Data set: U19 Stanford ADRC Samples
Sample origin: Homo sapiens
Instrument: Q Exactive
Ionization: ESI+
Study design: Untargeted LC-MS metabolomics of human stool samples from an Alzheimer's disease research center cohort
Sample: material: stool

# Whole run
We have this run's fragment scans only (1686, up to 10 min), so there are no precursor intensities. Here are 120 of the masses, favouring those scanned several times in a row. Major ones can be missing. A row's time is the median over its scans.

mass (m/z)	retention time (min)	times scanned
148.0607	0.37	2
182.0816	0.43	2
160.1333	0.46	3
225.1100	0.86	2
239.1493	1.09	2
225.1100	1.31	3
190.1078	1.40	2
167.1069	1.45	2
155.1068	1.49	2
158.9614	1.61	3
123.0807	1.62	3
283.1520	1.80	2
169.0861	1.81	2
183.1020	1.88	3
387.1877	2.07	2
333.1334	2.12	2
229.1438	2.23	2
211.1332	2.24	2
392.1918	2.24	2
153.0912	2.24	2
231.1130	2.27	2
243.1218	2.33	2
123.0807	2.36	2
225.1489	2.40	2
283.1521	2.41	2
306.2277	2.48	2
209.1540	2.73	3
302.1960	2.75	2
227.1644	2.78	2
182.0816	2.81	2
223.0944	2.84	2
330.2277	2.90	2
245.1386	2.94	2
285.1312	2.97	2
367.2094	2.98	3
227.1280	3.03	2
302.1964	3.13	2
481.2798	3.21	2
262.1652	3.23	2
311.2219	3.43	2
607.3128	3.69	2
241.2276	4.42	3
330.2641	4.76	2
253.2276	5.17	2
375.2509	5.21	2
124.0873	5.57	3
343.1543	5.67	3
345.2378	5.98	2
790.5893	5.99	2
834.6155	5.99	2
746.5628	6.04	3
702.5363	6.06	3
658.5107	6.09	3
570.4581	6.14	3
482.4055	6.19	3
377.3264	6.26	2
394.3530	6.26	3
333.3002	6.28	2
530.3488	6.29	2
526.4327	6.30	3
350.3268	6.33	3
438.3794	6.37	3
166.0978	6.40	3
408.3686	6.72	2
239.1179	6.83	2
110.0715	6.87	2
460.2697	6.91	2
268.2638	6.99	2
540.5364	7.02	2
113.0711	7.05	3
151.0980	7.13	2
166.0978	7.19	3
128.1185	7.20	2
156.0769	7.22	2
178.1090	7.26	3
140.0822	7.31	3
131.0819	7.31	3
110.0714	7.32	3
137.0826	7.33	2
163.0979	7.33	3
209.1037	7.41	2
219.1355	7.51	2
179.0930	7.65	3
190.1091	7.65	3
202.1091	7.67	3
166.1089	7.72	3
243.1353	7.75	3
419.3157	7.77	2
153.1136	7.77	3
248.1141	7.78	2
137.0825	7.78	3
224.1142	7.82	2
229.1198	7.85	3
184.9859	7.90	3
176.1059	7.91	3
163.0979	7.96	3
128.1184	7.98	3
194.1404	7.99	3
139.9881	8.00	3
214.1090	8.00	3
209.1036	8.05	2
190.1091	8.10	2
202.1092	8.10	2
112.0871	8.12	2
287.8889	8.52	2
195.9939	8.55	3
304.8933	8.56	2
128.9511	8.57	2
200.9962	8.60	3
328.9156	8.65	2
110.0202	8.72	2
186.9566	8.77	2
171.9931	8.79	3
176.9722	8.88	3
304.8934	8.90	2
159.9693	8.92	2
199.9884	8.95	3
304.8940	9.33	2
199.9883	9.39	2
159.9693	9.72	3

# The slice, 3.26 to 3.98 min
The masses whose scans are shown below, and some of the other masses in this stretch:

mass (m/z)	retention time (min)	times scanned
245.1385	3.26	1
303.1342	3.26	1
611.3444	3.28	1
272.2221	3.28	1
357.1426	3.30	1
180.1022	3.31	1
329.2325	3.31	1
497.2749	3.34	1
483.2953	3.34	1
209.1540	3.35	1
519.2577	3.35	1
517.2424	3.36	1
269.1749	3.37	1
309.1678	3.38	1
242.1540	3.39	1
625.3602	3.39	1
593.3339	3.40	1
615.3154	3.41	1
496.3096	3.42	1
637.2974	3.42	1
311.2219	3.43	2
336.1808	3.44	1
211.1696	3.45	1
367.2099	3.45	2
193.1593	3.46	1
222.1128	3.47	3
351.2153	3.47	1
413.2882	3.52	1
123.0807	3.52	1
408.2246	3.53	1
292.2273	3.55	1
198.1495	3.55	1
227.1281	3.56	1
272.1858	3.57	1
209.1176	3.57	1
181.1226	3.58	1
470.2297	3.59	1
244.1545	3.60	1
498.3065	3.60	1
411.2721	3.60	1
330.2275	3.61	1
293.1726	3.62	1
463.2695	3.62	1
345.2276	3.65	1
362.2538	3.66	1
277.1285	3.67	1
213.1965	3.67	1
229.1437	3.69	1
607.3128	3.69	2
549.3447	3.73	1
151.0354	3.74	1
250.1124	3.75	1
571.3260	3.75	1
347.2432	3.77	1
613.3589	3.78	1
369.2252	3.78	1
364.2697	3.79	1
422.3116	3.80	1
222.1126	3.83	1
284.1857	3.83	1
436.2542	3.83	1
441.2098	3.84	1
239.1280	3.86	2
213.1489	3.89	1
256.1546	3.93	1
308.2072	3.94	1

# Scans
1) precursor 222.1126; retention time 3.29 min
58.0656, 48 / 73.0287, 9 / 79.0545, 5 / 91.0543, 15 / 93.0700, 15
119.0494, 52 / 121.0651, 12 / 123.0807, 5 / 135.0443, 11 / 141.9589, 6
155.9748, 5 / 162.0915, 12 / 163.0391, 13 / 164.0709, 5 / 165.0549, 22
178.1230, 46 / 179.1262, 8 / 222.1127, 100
Composition C12H16NO3+; not identified further. Estimated probability 1.00.
Peaks: 58.0656 C3H8N+; 73.0287 C3H5O2+; 79.0545 C6H7+; 91.0543 C7H7+; 93.0700 C7H9+; 119.0494 C8H7O+; 121.0651 C8H9O+; 123.0807 C8H11O+ loss of C4H5NO2; 135.0443 C8H7O2+ loss of C4H9NO; 162.0915 C10H12NO+ loss of C2H4O2; 163.0391 C9H7O3+ loss of C3H9N; 164.0709 C9H10NO2+ loss of C3H6O; 165.0549 C9H9O3+ loss of C3H7N; 178.1230 C11H16NO+ loss of CO2; 222.1127 C12H16NO3+ precursor

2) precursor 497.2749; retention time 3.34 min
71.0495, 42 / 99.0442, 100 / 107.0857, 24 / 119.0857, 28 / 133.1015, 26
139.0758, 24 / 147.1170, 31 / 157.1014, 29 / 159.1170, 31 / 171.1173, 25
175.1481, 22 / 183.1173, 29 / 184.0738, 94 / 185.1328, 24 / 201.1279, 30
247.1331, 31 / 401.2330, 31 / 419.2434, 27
Formula only (level 4): ion C26H41O9+; adduct uncertain.
Peaks: 71.0495 C4H7O+; 99.0442 C5H7O2+; 107.0857 C8H11+; 119.0857 C9H11+; 133.1015 C10H13+; 139.0758 C8H11O2+; 147.1170 C11H15+; 157.1014 C12H13+; 159.1170 C12H15+; 171.1173 C13H15+; 175.1481 C13H19+; 183.1173 C14H15+; 185.1328 C14H17+; 201.1279 C14H17O+; 247.1331 C15H19O3+; 401.2330 C24H33O5+; 419.2434 C24H35O6+ loss of C2H6O3

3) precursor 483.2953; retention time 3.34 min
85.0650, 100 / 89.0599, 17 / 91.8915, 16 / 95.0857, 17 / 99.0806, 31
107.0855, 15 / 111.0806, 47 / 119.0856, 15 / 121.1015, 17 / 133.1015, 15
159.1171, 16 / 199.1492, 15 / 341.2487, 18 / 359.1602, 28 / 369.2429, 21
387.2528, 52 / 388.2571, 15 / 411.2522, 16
Composition C26H43O8+; not identified further. Estimated probability 0.98.
Peaks: 85.0650 C5H9O+; 89.0599 C4H9O2+; 95.0857 C7H11+; 99.0806 C6H11O+; 107.0855 C8H11+; 111.0806 C7H11O+; 119.0856 C9H11+; 121.1015 C9H13+; 133.1015 C10H13+; 159.1171 C12H15+; 199.1492 C15H19+; 341.2487 C23H33O2+; 369.2429 C24H33O3+; 387.2528 C24H35O4+; 411.2522 C26H35O4+

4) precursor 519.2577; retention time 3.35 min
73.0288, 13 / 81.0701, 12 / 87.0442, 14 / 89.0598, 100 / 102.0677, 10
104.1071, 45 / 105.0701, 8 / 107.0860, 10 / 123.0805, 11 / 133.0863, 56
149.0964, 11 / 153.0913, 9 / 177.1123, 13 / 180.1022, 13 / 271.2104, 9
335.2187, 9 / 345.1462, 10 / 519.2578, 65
Ion formula probably C26H40NaO9+. Another ion of the same compound would help confirm this. Estimated probability 0.76.
Peaks: 73.0288 C3H5O2+; 81.0701 C6H9+; 87.0442 C4H7O2+; 89.0598 C4H9O2+; 105.0701 C8H9+; 107.0860 C8H11+; 123.0805 C8H11O+; 133.0863 C6H13O3+; 149.0964 C10H13O+; 153.0913 C9H13O2+; 177.1123 C8H17O4+; 335.2187 C18H32NaO4+; 519.2578 C26H40NaO9+ precursor

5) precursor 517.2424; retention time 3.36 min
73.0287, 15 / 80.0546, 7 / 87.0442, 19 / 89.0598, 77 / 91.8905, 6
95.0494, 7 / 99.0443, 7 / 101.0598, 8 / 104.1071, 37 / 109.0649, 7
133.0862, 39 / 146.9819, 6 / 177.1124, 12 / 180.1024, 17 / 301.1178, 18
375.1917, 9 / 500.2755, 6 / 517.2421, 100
Ion formula probably C26H38NaO9+. Estimated probability 0.58.
Peaks: 73.0287 C3H5O2+; 87.0442 C4H7O2+; 89.0598 C4H9O2+; 95.0494 C6H7O+; 99.0443 C5H7O2+; 101.0598 C5H9O2+; 109.0649 C7H9O+; 133.0862 C6H13O3+; 177.1124 C8H17O4+; 517.2421 C26H38NaO9+ precursor

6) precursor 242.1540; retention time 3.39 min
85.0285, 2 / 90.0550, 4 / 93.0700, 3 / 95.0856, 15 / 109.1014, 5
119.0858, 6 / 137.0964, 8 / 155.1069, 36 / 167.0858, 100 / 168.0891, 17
Composition C16H20NO+; not identified further. Estimated probability 0.97. Class: Benzene and substituted derivatives.
Peaks: 95.0856 C7H11+; 109.1014 C8H13+; 119.0858 C9H11+; 137.0964 C9H13O+; 167.0858 C13H11+ loss of C3H9NO

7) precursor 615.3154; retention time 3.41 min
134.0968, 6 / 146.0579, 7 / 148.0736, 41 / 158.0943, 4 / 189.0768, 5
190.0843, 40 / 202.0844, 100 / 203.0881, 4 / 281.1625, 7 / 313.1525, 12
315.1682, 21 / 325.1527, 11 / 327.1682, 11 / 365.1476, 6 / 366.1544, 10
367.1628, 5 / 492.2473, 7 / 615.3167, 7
[M+Na]+ of C33H44N4O6; best candidate, uncertain: Urobilinogen, CCC1=C(C)C(Cc2[nH]c(Cc3[nH]c(CC4NC(=O)C(C)=C4CC)c(C)c3CCC(=O)O)c(CCC(=O)O)c2C)NC1=O. Estimated probability 0.63.
Peaks: 134.0968 C9H12N+; 146.0579 C7H9NNaO+; 148.0736 C7H11NNaO+; 158.0943 C9H13NNa+; 190.0843 C9H13NNaO2+; 202.0844 C10H13NNaO2+; 325.1527 C17H22N2NaO3+; 492.2473 C26H35N3NaO5+; 615.3167 C33H44N4NaO6+ precursor
Structure candidates for C33H44N4O6 [M+Na]+, most likely first: Urobilinogen, CCC1=C(C)C(Cc2[nH]c(Cc3[nH]c(CC4NC(=O)C(C)=C4CC)c(C)c3CCC(=O)O)c(CCC(=O)O)c2C)NC1=O 0.63; CCC1=C(C)C(Cc2[nH]c(Cc3[nH]c(CC4NC(=O)C(CC)=C4C)c(C)c3CCC(=O)O)c(CCC(=O)O)c2C)NC1=O 0.04; something else 0.33

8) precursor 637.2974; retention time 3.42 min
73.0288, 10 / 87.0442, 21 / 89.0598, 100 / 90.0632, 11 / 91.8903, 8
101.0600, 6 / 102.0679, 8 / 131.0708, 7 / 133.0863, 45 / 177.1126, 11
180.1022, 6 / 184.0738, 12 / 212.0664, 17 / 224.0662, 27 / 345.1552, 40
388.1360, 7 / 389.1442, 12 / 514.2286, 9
Elutes with scan 7, and together they fit one molecule, C33H44N4O6, as [M+Na]+ there and [M+2Na-H]+ here. Without that clue: By mass alone: 133.0863 C6H13O3+, 131.0708 C6H11O3+, 101.0600 C5H9O2+, 89.0598 C4H9O2+, 87.0442 C4H7O2+, 73.0288 C3H5O2+. Commonly read as 133.0863 (polyethylene glycol unit), 89.0598 (polyethylene glycol unit), though other structures fit.

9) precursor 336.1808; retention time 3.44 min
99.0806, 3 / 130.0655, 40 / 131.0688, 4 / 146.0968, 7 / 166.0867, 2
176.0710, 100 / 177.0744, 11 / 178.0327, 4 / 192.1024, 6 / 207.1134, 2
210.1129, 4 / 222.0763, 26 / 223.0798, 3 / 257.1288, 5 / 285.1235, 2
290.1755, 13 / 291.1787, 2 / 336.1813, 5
Ion C18H26NO5+, likely [M+H]+ of C18H25NO5; structure open. Estimated probability 0.98. Class: Carboxylic acids and derivatives.
Peaks: 130.0655 C9H8N+; 146.0968 C10H12N+; 176.0710 C10H10NO2+; 192.1024 C11H14NO2+; 222.0763 C11H12NO4+; 290.1755 C17H24NO3+ loss of CH2O2; 336.1813 C18H26NO5+ precursor
Structure candidates for C18H25NO5 [M+H]+, most likely first: CCCCCC(=O)CC(NC(Cc1ccccc1)C(=O)O)C(=O)O (in silico) 0.17; something else 0.83

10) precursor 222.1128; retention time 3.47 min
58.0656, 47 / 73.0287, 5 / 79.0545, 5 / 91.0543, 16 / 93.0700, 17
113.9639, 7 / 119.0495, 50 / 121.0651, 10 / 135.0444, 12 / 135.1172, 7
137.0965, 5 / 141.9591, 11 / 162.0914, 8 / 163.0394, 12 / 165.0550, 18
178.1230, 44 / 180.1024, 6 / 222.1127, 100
Composition C12H16NO3+; not identified further. Estimated probability 1.00.
Peaks: 58.0656 C3H8N+; 73.0287 C3H5O2+; 79.0545 C6H7+; 91.0543 C7H7+; 93.0700 C7H9+; 119.0495 C8H7O+; 121.0651 C8H9O+; 135.0444 C8H7O2+ loss of C4H9NO; 135.1172 C10H15+ loss of C2HNO3; 137.0965 C9H13O+ loss of C3H3NO2; 162.0914 C10H12NO+ loss of C2H4O2; 163.0394 C9H7O3+ loss of C3H9N; 165.0550 C9H9O3+ loss of C3H7N; 178.1230 C11H16NO+ loss of CO2; 180.1024 C10H14NO2+ loss of C2H2O; 222.1127 C12H16NO3+ precursor

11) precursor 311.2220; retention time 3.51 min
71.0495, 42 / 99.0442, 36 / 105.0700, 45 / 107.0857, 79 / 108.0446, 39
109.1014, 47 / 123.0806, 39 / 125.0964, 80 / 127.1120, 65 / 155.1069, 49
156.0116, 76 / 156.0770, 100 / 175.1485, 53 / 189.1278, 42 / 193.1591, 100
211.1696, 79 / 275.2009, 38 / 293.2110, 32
Composition C18H31O4+; not identified further. Estimated probability 0.99.
Peaks: 71.0495 C4H7O+; 99.0442 C5H7O2+; 105.0700 C8H9+; 107.0857 C8H11+; 109.1014 C8H13+; 123.0806 C8H11O+; 125.0964 C8H13O+; 127.1120 C8H15O+; 155.1069 C9H15O2+; 175.1485 C13H19+; 193.1591 C13H21O+; 211.1696 C13H23O2+; 275.2009 C18H27O2+ loss of 2 H2O; 293.2110 C18H29O3+ loss of H2O

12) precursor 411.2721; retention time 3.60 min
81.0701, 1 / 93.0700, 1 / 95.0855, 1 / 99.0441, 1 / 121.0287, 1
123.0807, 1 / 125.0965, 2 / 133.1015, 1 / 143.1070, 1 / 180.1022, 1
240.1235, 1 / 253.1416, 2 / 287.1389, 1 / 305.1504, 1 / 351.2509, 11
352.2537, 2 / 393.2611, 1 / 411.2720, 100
Ion formula probably C21H40NaO6+. Estimated probability 0.84.
Peaks: 81.0701 C6H9+; 93.0700 C7H9+; 95.0855 C7H11+; 99.0441 C5H7O2+; 121.0287 C7H5O2+; 123.0807 C8H11O+; 125.0965 C8H13O+; 133.1015 C10H13+; 143.1070 C8H15O2+; 253.1416 C12H22NaO4+; 351.2509 C19H36NaO4+ loss of C2H4O2; 393.2611 C21H38NaO5+ loss of H2O; 411.2720 C21H40NaO6+ precursor

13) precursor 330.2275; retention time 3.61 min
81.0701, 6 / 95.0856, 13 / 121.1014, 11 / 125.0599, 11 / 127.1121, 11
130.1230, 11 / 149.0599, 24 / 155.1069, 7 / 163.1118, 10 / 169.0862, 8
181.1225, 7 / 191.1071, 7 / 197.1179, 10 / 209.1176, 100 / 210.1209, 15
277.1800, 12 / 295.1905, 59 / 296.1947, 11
Ion C17H32NO5+, likely [M+NH4]+ of C17H28O5; structure open. Estimated probability 0.82.
Peaks: 81.0701 C6H9+; 95.0856 C7H11+; 121.1014 C9H13+; 125.0599 C7H9O2+; 127.1121 C8H15O+; 149.0599 C9H9O2+; 155.1069 C9H15O2+; 163.1118 C11H15O+; 169.0862 C9H13O3+; 181.1225 C11H17O2+; 197.1179 C11H17O3+; 277.1800 C17H25O3+ loss of 2 H2O + NH3; 295.1905 C17H27O4+ loss of H2O + NH3

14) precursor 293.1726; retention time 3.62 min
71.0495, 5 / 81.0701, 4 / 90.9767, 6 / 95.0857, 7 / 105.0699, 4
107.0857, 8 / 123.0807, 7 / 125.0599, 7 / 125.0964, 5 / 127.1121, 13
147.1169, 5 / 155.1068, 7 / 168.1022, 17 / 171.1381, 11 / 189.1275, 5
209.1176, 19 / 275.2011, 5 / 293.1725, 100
Ion formula probably C15H26NaO4+. The call may need more than this one scan. Estimated probability 0.64.
Peaks: 71.0495 C4H7O+; 81.0701 C6H9+; 95.0857 C7H11+; 105.0699 C8H9+; 107.0857 C8H11+; 123.0807 C8H11O+; 125.0599 C7H9O2+; 125.0964 C8H13O+; 127.1121 C8H15O+; 147.1169 C11H15+; 155.1068 C9H15O2+; 171.1381 C10H19O2+; 189.1275 C13H17O+; 209.1176 C12H17O3+; 293.1725 C15H26NaO4+ precursor

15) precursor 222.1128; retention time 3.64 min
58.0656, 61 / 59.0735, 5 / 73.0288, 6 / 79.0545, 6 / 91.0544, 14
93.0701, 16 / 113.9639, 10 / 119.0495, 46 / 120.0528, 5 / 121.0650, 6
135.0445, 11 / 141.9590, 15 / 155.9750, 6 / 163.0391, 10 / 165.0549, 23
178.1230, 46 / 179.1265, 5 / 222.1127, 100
Composition C12H16NO3+; not identified further. Estimated probability 1.00.
Peaks: 58.0656 C3H8N+; 73.0288 C3H5O2+; 79.0545 C6H7+; 91.0544 C7H7+; 93.0701 C7H9+; 119.0495 C8H7O+; 121.0650 C8H9O+; 135.0445 C8H7O2+ loss of C4H9NO; 163.0391 C9H7O3+ loss of C3H9N; 165.0549 C9H9O3+ loss of C3H7N; 178.1230 C11H16NO+ loss of CO2; 222.1127 C12H16NO3+ precursor

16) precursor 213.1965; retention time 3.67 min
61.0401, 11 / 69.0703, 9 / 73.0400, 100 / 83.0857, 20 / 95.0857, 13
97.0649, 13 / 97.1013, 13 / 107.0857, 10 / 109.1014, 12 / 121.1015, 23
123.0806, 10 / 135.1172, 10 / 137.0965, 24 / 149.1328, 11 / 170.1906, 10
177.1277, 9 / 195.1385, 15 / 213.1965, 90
Ion C12H25N2O+, likely [M+H]+ of C12H24N2O; structure open. Estimated probability 0.84.
Peaks: 69.0703 C5H9+; 73.0400 C2H5N2O+; 83.0857 C6H11+; 95.0857 C7H11+; 97.0649 C6H9O+; 97.1013 C7H13+; 107.0857 C8H11+; 109.1014 C8H13+; 121.1015 C9H13+; 135.1172 C10H15+; 149.1328 C11H17+; 170.1906 C11H24N+ loss of HNCO; 213.1965 C12H25N2O+ precursor

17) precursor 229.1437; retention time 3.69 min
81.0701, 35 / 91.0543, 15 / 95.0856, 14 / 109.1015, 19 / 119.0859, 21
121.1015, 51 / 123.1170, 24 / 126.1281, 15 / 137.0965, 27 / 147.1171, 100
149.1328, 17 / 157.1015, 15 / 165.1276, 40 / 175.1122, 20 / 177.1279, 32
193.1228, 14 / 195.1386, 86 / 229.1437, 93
A weak lead: FA 12:2;O2, C12H20O4, [M+H]+. Estimated probability 0.65.
Peaks: 81.0701 C6H9+; 91.0543 C7H7+; 95.0856 C7H11+; 109.1015 C8H13+; 119.0859 C9H11+; 121.1015 C9H13+; 123.1170 C9H15+; 137.0965 C9H13O+ loss of C3H8O3; 147.1171 C11H15+; 149.1328 C11H17+ loss of CH4O4; 157.1015 C12H13+; 165.1276 C11H17O+ loss of CH2O2 + H2O; 175.1122 C12H15O+ loss of 3 H2O; 193.1228 C12H17O2+ loss of 2 H2O; 229.1437 C12H21O4+ precursor

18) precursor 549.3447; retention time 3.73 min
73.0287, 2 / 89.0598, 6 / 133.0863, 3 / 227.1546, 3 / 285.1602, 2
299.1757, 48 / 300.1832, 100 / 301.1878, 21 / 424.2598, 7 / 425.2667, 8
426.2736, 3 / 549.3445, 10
Ion C32H45N4O4+, likely [M+H]+ of C32H44N4O4; structure open. This scan alone may not settle the call. Estimated probability 0.87.
Peaks: 299.1757 C18H23N2O2+; 300.1832 C18H24N2O2+•; 424.2598 C25H34N3O3+; 549.3445 C32H45N4O4+ precursor

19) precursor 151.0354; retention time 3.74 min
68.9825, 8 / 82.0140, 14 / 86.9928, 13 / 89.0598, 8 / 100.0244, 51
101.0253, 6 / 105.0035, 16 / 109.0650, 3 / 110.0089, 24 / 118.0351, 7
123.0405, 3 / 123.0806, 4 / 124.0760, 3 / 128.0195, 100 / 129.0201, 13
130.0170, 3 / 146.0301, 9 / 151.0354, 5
Likely magnesium adduct ion: MgC5H7N2O2+. Estimated probability 0.79.

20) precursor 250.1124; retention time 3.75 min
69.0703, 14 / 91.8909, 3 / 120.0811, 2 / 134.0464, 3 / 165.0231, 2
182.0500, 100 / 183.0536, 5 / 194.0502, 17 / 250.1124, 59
[M+H]+ of C11H15N5S; best candidate, uncertain: N-(3-methylbut-2-enyl)-2-methylsulfanyl-7H-purin-6-amine, CSc1nc(NCC=C(C)C)c2[nH]cnc2n1. Estimated probability 0.60.
Peaks: 69.0703 C5H9+; 182.0500 C6H8N5S+ loss of C5H8; 194.0502 C7H8N5S+ loss of C4H8; 250.1124 C11H16N5S+ precursor
Structure candidates for C11H15N5S [M+H]+, most likely first: N-(3-methylbut-2-enyl)-2-methylsulfanyl-7H-purin-6-amine, CSc1nc(NCC=C(C)C)c2[nH]cnc2n1 0.60; something else 0.40

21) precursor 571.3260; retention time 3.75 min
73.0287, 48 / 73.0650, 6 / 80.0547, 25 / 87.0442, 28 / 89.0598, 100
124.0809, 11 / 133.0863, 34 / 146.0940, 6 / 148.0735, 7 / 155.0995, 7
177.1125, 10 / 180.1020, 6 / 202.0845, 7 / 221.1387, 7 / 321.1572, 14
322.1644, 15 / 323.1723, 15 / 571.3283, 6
Appears at about the same time as scan 18, and together they fit one molecule, C32H44N4O4, as [M+H]+ there and [M+Na]+ here. The ion is then C32H44N4NaO4+.
Peaks: 73.0287 C3H5O2+; 73.0650 C4H9O+; 87.0442 C4H7O2+; 146.0940 C8H13NNa+; 148.0735 C7H11NNaO+; 180.1020 C10H14NO2+; 202.0845 C10H13NNaO2+; 571.3283 C32H44N4NaO4+ precursor

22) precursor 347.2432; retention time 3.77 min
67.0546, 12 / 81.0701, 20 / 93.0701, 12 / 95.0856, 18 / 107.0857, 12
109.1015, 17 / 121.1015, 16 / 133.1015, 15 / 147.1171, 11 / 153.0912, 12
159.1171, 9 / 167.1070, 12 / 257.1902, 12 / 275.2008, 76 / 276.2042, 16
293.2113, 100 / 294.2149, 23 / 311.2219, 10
Ion C18H35O6+, likely [M+H]+ of C18H34O6; structure open. Estimated probability 1.00.
Peaks: 67.0546 C5H7+; 81.0701 C6H9+; 93.0701 C7H9+; 95.0856 C7H11+; 107.0857 C8H11+; 109.1015 C8H13+; 121.1015 C9H13+; 133.1015 C10H13+; 147.1171 C11H15+; 153.0912 C9H13O2+; 159.1171 C12H15+; 167.1070 C10H15O2+; 257.1902 C18H25O+; 275.2008 C18H27O2+; 293.2113 C18H29O3+ loss of 3 H2O; 311.2219 C18H31O4+ loss of 2 H2O

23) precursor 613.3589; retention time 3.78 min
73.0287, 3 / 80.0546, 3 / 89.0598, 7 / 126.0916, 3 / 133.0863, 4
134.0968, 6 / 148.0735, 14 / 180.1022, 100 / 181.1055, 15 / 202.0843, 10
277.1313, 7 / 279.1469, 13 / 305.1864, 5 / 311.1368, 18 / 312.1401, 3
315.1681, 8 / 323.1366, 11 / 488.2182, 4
By mass alone: 134.0968 C9H12N+, 89.0598 C4H9O2+.

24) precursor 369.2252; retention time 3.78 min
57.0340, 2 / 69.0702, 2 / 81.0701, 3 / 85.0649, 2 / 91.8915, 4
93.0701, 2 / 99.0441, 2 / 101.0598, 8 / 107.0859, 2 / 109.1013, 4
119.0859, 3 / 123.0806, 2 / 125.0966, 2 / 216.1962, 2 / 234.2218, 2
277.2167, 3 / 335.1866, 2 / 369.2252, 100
Appears at about the same time as scan 22, and together they fit one molecule, C18H34O6, as [M+H]+ there and [M+Na]+ here. A weak lead: FA 18:1;O4, C18H34O6, [M+Na]+. Another ion of the same compound would help confirm this. Estimated probability 0.81.
Peaks: 57.0340 C3H5O+; 69.0702 C5H9+; 81.0701 C6H9+; 85.0649 C5H9O+; 93.0701 C7H9+; 99.0441 C5H7O2+; 101.0598 C5H9O2+; 107.0859 C8H11+; 109.1013 C8H13+; 119.0859 C9H11+; 123.0806 C8H11O+; 125.0966 C8H13O+; 277.2167 C18H29O2+; 369.2252 C18H34NaO6+ precursor

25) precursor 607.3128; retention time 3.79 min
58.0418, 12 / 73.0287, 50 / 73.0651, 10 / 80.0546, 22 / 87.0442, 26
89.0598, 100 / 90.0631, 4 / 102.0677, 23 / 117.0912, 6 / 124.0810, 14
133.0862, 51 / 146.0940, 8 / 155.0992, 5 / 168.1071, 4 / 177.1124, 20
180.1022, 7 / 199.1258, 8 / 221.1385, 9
Ion formula probably C33H43N4O7+. Estimated probability 0.59.
Peaks: 73.0287 C3H5O2+; 73.0651 C4H9O+; 87.0442 C4H7O2+; 117.0912 C6H13O2+; 180.1022 C10H14NO2+

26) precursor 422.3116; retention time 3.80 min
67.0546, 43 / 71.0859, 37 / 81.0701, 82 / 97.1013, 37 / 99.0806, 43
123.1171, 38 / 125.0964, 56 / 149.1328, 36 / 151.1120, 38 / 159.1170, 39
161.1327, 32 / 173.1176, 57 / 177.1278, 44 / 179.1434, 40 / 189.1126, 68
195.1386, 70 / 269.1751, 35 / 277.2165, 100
Likely the lipid MG 18:1;O3 (C21H40O7, [M+NH4]+). Estimated probability 0.84.
Peaks: 67.0546 C5H7+; 71.0859 C5H11+; 81.0701 C6H9+; 97.1013 C7H13+; 99.0806 C6H11O+; 123.1171 C9H15+; 125.0964 C8H13O+; 149.1328 C11H17+; 151.1120 C10H15O+; 159.1170 C12H15+; 161.1327 C12H17+; 173.1176 C9H17O3+; 177.1278 C12H17O+; 179.1434 C12H19O+; 189.1126 C9H17O4+; 195.1386 C12H19O2+; 277.2165 C18H29O2+

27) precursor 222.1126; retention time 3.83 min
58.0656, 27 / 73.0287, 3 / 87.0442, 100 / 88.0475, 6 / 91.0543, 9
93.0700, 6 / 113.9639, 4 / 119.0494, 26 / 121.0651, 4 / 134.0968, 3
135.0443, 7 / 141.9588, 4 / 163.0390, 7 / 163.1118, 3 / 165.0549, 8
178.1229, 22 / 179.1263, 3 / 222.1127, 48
Composition C12H16NO3+; not identified further. Estimated probability 1.00.
Peaks: 58.0656 C3H8N+; 87.0442 C4H7O2+; 91.0543 C7H7+; 93.0700 C7H9+; 119.0494 C8H7O+; 121.0651 C8H9O+; 135.0443 C8H7O2+ loss of C4H9NO; 163.0390 C9H7O3+ loss of C3H9N; 165.0549 C9H9O3+ loss of C3H7N; 178.1229 C11H16NO+ loss of CO2; 222.1127 C12H16NO3+ precursor

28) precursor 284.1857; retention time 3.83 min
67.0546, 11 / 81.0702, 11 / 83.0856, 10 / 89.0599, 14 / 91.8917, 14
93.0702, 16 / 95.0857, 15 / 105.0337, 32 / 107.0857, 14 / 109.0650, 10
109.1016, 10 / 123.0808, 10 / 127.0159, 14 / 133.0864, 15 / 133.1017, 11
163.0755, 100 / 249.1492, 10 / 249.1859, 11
Ion formula probably C15H26NO4+. Estimated probability 0.84.
Peaks: 67.0546 C5H7+; 81.0702 C6H9+; 83.0856 C6H11+; 93.0702 C7H9+; 95.0857 C7H11+; 105.0337 C7H5O+; 107.0857 C8H11+; 109.0650 C7H9O+; 109.1016 C8H13+; 123.0808 C8H11O+; 133.1017 C10H13+; 249.1492 C15H21O3+ loss of H2O + NH3

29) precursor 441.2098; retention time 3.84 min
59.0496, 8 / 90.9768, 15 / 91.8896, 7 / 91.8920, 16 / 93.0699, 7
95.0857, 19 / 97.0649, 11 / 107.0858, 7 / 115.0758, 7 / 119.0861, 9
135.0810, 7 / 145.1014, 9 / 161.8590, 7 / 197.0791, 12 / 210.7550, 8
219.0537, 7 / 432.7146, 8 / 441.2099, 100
Ion C20H34NaO9+, likely [M+Na]+ of C20H34O9; structure open. This scan alone may not settle the call. Estimated probability 0.91.
Peaks: 59.0496 C3H7O+; 93.0699 C7H9+; 95.0857 C7H11+; 97.0649 C6H9O+; 107.0858 C8H11+; 115.0758 C6H11O2+; 119.0861 C9H11+; 135.0810 C9H11O+; 145.1014 C11H13+; 197.0791 C8H14NaO4+; 441.2099 C20H34NaO9+ precursor

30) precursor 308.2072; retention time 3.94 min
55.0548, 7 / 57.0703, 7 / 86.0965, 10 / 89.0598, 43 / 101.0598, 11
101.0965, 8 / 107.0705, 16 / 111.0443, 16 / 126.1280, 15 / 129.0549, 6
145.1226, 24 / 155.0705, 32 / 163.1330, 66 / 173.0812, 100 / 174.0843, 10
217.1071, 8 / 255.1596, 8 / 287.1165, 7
Composition C14H30NO6+; not identified further. Estimated probability 1.00.
Peaks: 55.0548 C4H7+; 57.0703 C4H9+; 89.0598 C4H9O2+; 101.0598 C5H9O2+; 101.0965 C6H13O+; 107.0705 C4H11O3+; 111.0443 C6H7O2+; 129.0549 C6H9O3+; 145.1226 C8H17O2+; 155.0705 C8H11O3+; 163.1330 C8H19O3+; 255.1596 C14H23O4+ loss of 2 H2O + NH3

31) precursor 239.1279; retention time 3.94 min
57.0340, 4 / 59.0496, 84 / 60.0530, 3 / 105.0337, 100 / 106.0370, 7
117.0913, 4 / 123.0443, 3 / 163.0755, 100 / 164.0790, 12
Ion C13H19O4+, likely [M+H]+ of C13H18O4; structure open. Estimated probability 0.98.
Peaks: 57.0340 C3H5O+; 59.0496 C3H7O+; 105.0337 C7H5O+; 117.0913 C6H13O2+; 163.0755 C10H11O2+ loss of C3H8O2
Structure candidates for C13H18O4 [M+H]+, most likely first: 2-[2-(2-methoxyethoxy)ethoxy]-1-phenylethanone, COCCOCCOCC(=O)c1ccccc1 0.14; 1-(2-hydroxypropoxy)propan-2-yl benzoate, CC(O)COCC(C)OC(=O)c1ccccc1 0.09; something else 0.77

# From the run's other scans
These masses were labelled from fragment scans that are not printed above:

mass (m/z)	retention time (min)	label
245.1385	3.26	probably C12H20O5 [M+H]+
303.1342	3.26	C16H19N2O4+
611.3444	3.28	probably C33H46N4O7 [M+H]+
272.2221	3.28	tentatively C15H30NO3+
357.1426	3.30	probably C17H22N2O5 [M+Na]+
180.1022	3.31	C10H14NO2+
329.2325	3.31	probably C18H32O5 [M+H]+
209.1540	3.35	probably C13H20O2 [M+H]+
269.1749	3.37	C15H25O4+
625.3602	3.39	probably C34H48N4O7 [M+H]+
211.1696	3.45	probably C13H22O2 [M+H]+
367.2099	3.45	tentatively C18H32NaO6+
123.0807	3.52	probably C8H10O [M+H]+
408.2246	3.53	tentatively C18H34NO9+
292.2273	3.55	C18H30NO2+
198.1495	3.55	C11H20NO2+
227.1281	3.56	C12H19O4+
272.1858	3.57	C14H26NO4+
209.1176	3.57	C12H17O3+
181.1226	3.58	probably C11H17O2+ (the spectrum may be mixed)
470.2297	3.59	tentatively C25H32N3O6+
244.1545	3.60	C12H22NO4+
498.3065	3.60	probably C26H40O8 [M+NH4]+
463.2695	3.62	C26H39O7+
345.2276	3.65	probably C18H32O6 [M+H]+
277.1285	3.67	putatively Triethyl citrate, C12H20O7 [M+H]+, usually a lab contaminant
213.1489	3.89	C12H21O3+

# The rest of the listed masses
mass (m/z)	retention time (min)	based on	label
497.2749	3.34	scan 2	C26H41O9+
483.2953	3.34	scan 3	C26H43O8+
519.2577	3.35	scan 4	tentatively C26H40NaO9+
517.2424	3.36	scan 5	tentatively C26H38NaO9+
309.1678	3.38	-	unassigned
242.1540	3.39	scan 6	C16H20NO+
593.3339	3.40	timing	probably [M+H]+ of the molecule that gives 615.3154 (tentatively Urobilinogen)
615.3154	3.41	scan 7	tentatively Urobilinogen, C33H44N4O6 [M+Na]+
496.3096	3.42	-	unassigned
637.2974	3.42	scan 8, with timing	probably [M+2Na-H]+ of the molecule that gives 615.3154 (tentatively Urobilinogen)
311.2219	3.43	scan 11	C18H31O4+
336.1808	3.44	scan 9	probably C18H25NO5 [M+H]+
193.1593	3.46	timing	probably [M+H-H2O]+ of the molecule that gives 211.1696 (C13H22O2)
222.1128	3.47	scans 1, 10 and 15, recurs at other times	C12H16NO3+ (perhaps background, or a peak's tail)
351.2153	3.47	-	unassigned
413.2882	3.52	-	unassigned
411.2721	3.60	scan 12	tentatively C21H40NaO6+
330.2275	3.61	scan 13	probably C17H28O5 [M+NH4]+
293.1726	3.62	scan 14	tentatively C15H26NaO4+
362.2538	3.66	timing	probably [M+NH4]+ of the molecule that gives 345.2276 (C18H32O6)
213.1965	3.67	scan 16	probably C12H24N2O [M+H]+
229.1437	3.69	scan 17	tentatively FA 12:2;O2, C12H20O4 [M+H]+
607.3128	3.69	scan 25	tentatively C33H43N4O7+
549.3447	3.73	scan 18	probably C32H44N4O4 [M+H]+
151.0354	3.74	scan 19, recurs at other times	probably a magnesium adduct ion (perhaps background, or a peak's tail)
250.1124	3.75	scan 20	tentatively N-(3-methylbut-2-enyl)-2-methylsulfanyl-7H-purin-6-amine, C11H15N5S [M+H]+
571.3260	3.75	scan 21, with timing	probably [M+Na]+ of the molecule that gives 549.3447 (C32H44N4O4)
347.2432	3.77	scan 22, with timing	probably [M+H]+ of the molecule that gives 369.2252 (tentatively FA 18:1;O4)
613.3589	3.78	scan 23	unassigned
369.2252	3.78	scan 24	tentatively FA 18:1;O4, C18H34O6 [M+Na]+
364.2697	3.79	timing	probably [M+NH4]+ of the molecule that gives 369.2252 (tentatively FA 18:1;O4)
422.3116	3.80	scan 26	likely MG 18:1;O3, C21H40O7 [M+NH4]+
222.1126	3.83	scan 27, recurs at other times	C12H16NO3+ (perhaps background, or a peak's tail)
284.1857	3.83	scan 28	tentatively C15H26NO4+
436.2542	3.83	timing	probably [M+NH4]+ of the molecule that gives 441.2098 (C20H34O9)
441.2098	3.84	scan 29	probably C20H34O9 [M+Na]+
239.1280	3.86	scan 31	probably C13H18O4 [M+H]+
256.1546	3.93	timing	probably [M+NH4]+ of the molecule that gives 239.1280 (C13H18O4)
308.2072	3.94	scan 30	C14H30NO6+

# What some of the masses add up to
- At 3.41 min, 3 masses probably come from one molecule, tentatively Urobilinogen (C33H44N4O6): 615.3154 [M+Na]+, 593.3339 [M+H]+ and 637.2974 [M+2Na-H]+.
- At 3.45 min, 2 masses probably come from one molecule, C13H22O2: 211.1696 [M+H]+ and 193.1593 [M+H-H2O]+.
- At 3.65 min, 2 masses probably come from one molecule, C18H32O6: 345.2276 [M+H]+ and 362.2538 [M+NH4]+.
- At 3.73 min, 2 masses probably come from one molecule, C32H44N4O4: 549.3447 [M+H]+ and 571.3260 [M+Na]+.
- At 3.78 min, 3 masses probably come from one molecule, tentatively FA 18:1;O4 (C18H34O6): 369.2252 [M+Na]+, 347.2432 [M+H]+ and 364.2697 [M+NH4]+.
- At 3.84 min, 2 masses probably come from one molecule, C20H34O9: 441.2098 [M+Na]+ and 436.2542 [M+NH4]+.
- At 3.86 min, 2 masses probably come from one molecule, C13H18O4: 239.1280 [M+H]+ and 256.1546 [M+NH4]+.